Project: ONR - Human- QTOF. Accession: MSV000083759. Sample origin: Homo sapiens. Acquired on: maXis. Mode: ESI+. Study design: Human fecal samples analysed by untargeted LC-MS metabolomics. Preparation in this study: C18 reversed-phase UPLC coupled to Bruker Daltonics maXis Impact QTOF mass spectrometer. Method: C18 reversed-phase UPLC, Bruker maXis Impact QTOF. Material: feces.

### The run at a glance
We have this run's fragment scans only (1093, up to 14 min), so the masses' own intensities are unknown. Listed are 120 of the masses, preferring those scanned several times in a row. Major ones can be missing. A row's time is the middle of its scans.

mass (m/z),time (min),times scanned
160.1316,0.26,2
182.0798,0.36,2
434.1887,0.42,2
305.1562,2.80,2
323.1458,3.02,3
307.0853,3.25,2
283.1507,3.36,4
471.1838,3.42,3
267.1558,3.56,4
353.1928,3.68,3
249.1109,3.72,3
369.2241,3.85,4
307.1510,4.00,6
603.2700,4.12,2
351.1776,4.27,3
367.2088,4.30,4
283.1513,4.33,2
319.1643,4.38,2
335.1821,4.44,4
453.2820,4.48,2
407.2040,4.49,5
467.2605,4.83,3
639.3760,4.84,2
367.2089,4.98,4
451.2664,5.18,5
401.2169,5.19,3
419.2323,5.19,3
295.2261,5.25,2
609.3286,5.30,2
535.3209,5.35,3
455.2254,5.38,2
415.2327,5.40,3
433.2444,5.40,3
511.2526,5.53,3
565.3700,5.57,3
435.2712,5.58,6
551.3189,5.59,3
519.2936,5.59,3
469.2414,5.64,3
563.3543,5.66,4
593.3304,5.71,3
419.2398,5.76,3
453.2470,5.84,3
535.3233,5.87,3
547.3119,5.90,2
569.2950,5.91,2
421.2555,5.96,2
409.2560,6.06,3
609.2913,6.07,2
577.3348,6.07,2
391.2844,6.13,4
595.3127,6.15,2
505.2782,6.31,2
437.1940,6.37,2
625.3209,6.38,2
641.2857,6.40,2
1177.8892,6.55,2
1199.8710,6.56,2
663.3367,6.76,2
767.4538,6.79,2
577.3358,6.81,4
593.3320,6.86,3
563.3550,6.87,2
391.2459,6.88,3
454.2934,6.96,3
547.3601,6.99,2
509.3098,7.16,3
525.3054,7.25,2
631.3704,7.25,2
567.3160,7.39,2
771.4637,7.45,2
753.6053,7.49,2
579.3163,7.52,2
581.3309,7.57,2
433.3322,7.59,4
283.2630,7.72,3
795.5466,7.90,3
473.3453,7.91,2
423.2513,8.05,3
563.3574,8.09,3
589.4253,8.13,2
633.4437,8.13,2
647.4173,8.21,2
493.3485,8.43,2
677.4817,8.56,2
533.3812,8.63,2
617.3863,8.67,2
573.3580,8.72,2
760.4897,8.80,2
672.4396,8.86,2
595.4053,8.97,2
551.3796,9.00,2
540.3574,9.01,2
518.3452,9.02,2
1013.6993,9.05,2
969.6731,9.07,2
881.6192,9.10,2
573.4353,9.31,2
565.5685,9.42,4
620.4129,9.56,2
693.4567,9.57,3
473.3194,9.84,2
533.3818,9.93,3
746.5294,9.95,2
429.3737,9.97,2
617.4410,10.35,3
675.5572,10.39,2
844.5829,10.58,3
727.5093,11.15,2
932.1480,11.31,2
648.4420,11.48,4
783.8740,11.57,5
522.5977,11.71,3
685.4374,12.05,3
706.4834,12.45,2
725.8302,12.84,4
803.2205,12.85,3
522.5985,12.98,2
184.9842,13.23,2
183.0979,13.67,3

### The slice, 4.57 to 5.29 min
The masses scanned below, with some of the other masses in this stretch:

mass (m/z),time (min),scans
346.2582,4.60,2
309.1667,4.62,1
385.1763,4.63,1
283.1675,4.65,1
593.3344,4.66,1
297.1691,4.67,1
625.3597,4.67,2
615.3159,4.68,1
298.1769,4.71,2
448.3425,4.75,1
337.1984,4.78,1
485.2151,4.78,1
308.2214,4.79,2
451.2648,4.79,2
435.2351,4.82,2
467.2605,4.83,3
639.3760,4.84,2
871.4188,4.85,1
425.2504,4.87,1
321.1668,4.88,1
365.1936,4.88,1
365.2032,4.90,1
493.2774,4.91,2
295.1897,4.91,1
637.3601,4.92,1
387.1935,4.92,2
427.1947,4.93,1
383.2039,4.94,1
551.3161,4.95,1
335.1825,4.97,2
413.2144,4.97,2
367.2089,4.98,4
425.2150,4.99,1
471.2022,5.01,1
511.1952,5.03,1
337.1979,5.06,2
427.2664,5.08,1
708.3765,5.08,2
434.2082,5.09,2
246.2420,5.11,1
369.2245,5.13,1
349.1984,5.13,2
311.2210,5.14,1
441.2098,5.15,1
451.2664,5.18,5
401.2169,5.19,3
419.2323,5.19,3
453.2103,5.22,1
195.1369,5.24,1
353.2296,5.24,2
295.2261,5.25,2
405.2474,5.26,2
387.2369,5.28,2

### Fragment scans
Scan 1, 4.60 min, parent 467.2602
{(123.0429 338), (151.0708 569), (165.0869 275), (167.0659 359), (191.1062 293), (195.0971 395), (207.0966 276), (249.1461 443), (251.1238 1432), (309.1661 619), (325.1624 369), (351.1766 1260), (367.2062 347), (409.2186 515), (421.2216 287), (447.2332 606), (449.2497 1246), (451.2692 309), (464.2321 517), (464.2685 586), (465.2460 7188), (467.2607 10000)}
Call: Losses from the precursor: H2O to 449.2497. Tentative composition C23H40NaO8+. This spectrum alone may not be enough to confirm it.

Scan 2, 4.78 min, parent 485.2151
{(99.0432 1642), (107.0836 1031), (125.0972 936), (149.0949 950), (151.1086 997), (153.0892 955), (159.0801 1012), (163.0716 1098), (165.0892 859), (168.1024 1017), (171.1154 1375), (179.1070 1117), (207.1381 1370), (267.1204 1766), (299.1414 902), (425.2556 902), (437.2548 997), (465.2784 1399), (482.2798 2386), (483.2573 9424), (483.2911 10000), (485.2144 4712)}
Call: Tentative composition C25H34NaO8+. This scan alone may not settle the call.

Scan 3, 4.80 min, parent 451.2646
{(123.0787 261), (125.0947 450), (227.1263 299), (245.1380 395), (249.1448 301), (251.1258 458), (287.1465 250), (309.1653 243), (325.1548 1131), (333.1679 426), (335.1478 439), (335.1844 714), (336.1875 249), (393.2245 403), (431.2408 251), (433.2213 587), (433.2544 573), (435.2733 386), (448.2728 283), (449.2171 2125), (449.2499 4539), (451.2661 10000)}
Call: Tentative composition C23H40NaO7+. This spectrum alone may not be enough to confirm it.

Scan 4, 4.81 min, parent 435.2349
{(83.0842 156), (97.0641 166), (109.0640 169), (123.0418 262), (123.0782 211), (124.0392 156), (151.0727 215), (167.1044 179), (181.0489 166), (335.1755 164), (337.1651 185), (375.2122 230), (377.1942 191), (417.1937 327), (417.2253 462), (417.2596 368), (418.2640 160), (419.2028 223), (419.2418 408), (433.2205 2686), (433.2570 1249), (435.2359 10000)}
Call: Tentative composition C22H36NaO7+. This scan alone may not settle the call.

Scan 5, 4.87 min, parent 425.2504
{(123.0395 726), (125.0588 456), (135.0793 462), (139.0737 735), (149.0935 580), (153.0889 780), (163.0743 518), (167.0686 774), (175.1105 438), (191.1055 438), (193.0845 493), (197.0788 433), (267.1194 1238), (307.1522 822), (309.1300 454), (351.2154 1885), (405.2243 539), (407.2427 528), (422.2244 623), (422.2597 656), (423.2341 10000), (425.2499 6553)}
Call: Tentative formulas, best first: C23H37O7+, score 0.46; C21H38NaO7+, score 0.14. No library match.

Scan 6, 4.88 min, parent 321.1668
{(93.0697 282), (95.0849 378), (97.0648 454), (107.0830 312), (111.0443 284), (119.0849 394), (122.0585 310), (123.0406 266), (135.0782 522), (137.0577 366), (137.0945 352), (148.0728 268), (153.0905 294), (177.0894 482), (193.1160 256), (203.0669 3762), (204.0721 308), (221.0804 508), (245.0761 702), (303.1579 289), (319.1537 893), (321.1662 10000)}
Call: Tentative composition C16H26NaO5+. This scan alone may not settle the call.
Ranked candidates for C16H26O5 [M+Na]+: 0.19 Artemether, COC1OC2OC3(C)CCC4C(C)CCC(C1C)C24OO3 | 0.81 none of these

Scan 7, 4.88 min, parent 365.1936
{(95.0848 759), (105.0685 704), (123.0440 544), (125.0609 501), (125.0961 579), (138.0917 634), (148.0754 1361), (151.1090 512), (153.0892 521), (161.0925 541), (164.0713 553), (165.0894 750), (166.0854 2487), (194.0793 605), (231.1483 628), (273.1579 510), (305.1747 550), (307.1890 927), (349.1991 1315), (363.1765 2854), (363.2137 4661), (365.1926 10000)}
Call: Tentative composition C18H30NaO6+. This scan alone may not settle the call.

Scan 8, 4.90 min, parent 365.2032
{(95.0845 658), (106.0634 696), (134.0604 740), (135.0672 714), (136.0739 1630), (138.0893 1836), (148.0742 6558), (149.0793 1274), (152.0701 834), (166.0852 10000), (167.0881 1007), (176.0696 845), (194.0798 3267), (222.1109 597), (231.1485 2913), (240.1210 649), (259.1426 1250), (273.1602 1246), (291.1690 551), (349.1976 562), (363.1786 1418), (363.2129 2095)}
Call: Tentative composition C19H29N2O5+. This scan alone may not settle the call.

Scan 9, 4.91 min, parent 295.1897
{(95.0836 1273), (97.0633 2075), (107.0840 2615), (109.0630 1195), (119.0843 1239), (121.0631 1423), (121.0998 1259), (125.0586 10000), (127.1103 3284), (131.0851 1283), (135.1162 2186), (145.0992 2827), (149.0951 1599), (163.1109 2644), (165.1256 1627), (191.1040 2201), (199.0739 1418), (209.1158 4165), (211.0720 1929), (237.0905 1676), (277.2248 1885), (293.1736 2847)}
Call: Fragment formulas: 209.1158 C12H17O3+, 125.0586 C7H9O2+. Tentative composition C17H27O4+.

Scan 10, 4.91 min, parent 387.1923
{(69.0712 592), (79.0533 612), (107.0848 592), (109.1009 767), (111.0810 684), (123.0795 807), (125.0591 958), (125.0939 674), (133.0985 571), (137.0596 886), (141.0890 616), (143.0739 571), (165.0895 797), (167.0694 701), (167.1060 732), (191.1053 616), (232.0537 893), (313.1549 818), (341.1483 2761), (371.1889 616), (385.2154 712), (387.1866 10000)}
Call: Losses from the precursor: C2H6O to 341.1483. Fragments with one fitting formula: 111.0810 C7H11O+, 109.1009 C8H13+. No confident formula. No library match.

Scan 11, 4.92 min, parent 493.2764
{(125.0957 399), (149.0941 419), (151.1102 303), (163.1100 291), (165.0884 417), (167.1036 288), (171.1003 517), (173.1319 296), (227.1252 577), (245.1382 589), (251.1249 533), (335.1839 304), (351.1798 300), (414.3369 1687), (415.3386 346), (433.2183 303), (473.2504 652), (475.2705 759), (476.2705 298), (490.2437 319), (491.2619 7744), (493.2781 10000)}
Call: Tentative formulas, best first: C27H41O8+, score 0.16; C25H42NaO8+, score 0.09. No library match.

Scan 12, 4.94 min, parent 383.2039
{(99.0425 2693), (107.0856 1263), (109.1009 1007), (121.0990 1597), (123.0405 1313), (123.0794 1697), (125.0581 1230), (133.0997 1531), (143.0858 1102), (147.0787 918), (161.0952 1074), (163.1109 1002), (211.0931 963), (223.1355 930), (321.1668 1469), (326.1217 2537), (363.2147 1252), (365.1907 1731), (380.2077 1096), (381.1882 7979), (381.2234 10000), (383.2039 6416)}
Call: Losses from the precursor: H2O to 365.1907. Tentative composition C20H31O7+. This spectrum alone may not be enough to confirm it.

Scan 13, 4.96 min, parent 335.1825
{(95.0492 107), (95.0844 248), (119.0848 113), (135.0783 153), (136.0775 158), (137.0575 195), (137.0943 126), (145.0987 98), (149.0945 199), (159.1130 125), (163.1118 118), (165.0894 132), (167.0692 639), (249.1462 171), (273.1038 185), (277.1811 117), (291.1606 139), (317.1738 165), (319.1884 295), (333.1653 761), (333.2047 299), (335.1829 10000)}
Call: Tentative composition C17H28NaO5+. This scan alone may not settle the call.
Ranked candidates for C17H28O5 [M+Na]+: 0.11 Arteether, CCOC1OC2OC3(C)CCC4C(C)CCC(C1C)C24OO3 | 0.89 none of these

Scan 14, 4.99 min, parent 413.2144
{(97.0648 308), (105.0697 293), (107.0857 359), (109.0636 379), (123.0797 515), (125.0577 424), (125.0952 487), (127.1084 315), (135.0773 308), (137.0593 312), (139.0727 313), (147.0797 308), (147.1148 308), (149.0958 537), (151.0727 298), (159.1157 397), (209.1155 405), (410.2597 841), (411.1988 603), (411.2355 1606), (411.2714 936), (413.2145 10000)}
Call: Fragments with one fitting formula: 159.1157 C12H15+, 107.0857 C8H11+, 105.0697 C8H9+. No confident formula. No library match.

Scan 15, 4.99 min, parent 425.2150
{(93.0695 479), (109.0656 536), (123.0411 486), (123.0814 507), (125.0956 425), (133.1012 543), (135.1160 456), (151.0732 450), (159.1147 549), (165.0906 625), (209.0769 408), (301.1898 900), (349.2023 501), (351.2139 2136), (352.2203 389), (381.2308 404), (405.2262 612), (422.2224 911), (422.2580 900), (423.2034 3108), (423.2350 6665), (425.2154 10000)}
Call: Losses from the precursor: C2H2O3 to 351.2139. Fragments with one fitting formula: 135.1160 C10H15+, 109.0656 C7H9O+, 93.0695 C7H9+. No confident formula. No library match.

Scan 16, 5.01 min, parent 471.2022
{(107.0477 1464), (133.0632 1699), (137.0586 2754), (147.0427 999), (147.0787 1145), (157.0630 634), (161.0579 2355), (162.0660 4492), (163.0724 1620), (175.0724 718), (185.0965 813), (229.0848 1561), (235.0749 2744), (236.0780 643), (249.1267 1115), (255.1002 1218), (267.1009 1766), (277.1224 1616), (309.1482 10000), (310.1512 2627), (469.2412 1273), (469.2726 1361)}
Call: Losses from the precursor: C6H10O5 to 309.1482. Assigned product ions: 309.1482 C20H21O3+, 235.0749 C16H11O2+, 161.0579 C10H9O2+, 137.0586 C8H9O2+. Tentative composition C26H31O8+.

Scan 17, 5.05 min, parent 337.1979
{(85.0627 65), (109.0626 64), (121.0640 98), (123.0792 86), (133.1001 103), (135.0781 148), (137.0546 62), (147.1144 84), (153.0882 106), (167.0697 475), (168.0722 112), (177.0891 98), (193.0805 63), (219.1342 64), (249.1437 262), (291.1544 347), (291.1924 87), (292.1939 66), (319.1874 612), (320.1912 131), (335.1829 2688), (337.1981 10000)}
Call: Losses from the precursor: H2O to 319.1874, C2H6O to 291.1544. Assigned ions: 319.1874 C17H28NaO4+, 291.1544 C15H24NaO4+, 249.1437 C13H22NaO3+, 167.0697 C9H11O3+. Ion C17H30NaO5+, likely [M+Na]+ of C17H30O5; structure open.

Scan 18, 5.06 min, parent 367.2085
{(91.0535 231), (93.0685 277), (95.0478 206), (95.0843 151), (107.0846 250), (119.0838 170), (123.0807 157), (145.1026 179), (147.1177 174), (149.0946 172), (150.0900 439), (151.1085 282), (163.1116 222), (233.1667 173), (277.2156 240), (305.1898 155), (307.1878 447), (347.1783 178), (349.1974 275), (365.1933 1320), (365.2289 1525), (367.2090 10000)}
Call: Losses from the precursor: H2O to 349.1974, C2H4O2 to 307.1878. Tentative composition C18H32NaO6+. This scan alone may not settle the call.

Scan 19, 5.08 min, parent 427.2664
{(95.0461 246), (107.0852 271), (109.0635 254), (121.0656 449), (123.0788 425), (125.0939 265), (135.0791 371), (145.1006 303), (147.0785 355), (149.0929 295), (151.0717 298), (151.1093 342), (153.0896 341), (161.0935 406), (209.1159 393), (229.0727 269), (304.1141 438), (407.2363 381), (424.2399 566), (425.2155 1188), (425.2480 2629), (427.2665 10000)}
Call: Fragments with one fitting formula: 145.1006 C11H13+, 107.0852 C8H11+. No confident formula. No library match.

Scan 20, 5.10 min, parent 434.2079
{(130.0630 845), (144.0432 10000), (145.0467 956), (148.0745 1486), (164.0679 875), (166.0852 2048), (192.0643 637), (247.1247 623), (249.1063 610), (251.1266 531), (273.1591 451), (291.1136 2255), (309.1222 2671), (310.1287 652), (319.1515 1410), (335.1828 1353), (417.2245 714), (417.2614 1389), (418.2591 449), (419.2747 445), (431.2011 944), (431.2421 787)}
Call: Ion C25H28N3O4+, likely [M+H]+ of C25H27N3O4; structure open. This scan alone may not settle the call.

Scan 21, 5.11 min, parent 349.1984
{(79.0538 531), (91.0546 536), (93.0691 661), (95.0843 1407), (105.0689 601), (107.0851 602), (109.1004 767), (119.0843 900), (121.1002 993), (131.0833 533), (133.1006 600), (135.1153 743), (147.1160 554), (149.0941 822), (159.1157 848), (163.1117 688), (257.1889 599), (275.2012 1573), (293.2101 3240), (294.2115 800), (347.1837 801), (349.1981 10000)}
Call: Peaks explained: 293.2101 C18H29O3+, 275.2012 C18H27O2+, 95.0843 C7H11+. Tentative composition C20H29O5+.

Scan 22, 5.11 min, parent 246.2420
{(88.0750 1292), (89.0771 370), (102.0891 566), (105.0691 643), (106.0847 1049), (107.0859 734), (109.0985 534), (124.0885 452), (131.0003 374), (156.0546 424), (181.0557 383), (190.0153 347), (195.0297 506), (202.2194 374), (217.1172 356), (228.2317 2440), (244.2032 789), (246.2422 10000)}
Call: Assigned ions: 228.2317 C14H30NO+, 106.0847 C4H12NO2+, 88.0750 C4H10NO+. Ion C14H32NO2+, likely [M+H]+ of C14H31NO2; structure open.
Ranked candidates: 0.14 Myristic acid, CCCCCCCCCCCCCC(=O)O as [M+NH4]+ | 0.09 2-[decyl(2-hydroxyethyl)amino]ethanol, CCCCCCCCCCN(CCO)CCO as [M+H]+ | 0.77 none of these

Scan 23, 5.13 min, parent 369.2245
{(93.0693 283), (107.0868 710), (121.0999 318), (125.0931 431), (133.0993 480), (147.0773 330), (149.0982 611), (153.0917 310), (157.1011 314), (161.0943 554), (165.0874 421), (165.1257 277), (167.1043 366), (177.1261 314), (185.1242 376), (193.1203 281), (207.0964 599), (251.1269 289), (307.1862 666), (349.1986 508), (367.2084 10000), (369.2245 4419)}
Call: Tentative composition C18H34NaO6+. This spectrum alone may not be enough to confirm it.

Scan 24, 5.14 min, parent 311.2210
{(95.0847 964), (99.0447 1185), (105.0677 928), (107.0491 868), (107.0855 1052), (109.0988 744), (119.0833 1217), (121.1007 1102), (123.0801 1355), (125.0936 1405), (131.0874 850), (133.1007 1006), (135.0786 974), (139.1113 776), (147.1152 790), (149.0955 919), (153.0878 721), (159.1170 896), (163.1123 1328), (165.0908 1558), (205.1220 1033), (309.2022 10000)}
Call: Assigned product ions: 165.0908 C10H13O2+, 125.0936 C8H13O+, 123.0801 C8H11O+. Tentative composition C18H31O4+.

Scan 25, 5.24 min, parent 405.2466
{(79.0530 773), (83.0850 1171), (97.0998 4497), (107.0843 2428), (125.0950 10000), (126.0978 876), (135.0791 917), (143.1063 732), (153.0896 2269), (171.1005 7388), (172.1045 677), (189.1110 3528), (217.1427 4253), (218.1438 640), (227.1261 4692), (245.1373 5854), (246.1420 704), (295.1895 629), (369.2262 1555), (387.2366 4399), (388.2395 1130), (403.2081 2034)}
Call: Assigned ions: 245.1373 C12H21O5+, 171.1005 C9H15O3+, 125.0950 C8H13O+. Tentative composition C20H37O8+.

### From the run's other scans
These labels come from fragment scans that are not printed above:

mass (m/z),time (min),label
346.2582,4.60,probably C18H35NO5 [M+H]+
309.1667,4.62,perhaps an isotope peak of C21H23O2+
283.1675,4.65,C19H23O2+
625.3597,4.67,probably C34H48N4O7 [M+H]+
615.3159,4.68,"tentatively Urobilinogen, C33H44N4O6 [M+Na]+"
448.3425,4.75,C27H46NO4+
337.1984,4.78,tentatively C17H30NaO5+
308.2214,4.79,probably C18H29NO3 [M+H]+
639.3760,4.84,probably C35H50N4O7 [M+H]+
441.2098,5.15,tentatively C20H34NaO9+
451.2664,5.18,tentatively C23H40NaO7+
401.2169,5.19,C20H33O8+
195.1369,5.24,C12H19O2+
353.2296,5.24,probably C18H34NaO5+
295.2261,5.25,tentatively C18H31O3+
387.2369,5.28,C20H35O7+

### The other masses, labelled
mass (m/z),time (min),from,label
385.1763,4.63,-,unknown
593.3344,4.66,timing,probably [M+H]+ of the molecule that gives 615.3159 (tentatively Urobilinogen)
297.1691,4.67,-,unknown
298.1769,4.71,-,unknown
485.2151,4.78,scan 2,tentatively C25H34NaO8+
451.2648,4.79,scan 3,tentatively C23H40NaO7+
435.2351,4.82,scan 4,tentatively C22H36NaO7+
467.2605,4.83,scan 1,tentatively C23H40NaO8+
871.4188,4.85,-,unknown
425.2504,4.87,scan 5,unknown
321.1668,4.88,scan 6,tentatively C16H26NaO5+
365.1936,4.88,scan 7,tentatively C18H30NaO6+
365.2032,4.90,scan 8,tentatively C19H29N2O5+
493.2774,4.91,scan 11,unknown
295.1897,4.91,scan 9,tentatively C17H27O4+
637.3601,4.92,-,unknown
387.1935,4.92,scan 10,unknown
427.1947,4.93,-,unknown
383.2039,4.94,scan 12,tentatively C20H31O7+
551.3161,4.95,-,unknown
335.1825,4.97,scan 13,tentatively C17H28NaO5+
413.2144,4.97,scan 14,unknown
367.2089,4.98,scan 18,tentatively C18H32NaO6+
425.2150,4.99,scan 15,unknown
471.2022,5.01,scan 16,tentatively C26H31O8+
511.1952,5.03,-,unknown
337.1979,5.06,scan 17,probably C17H30O5 [M+Na]+
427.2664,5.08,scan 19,unknown
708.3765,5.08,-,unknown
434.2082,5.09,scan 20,probably C25H27N3O4 [M+H]+
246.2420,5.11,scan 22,probably C14H31NO2 [M+H]+
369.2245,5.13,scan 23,tentatively C18H34NaO6+
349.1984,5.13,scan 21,tentatively C20H29O5+
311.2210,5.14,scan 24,tentatively C18H31O4+
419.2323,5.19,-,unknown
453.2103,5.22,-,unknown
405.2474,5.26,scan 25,tentatively C20H37O8+

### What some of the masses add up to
- At 4.68 min, 2 masses probably come from one molecule, tentatively Urobilinogen (C33H44N4O6): 615.3159 [M+Na]+ and 593.3344 [M+H]+.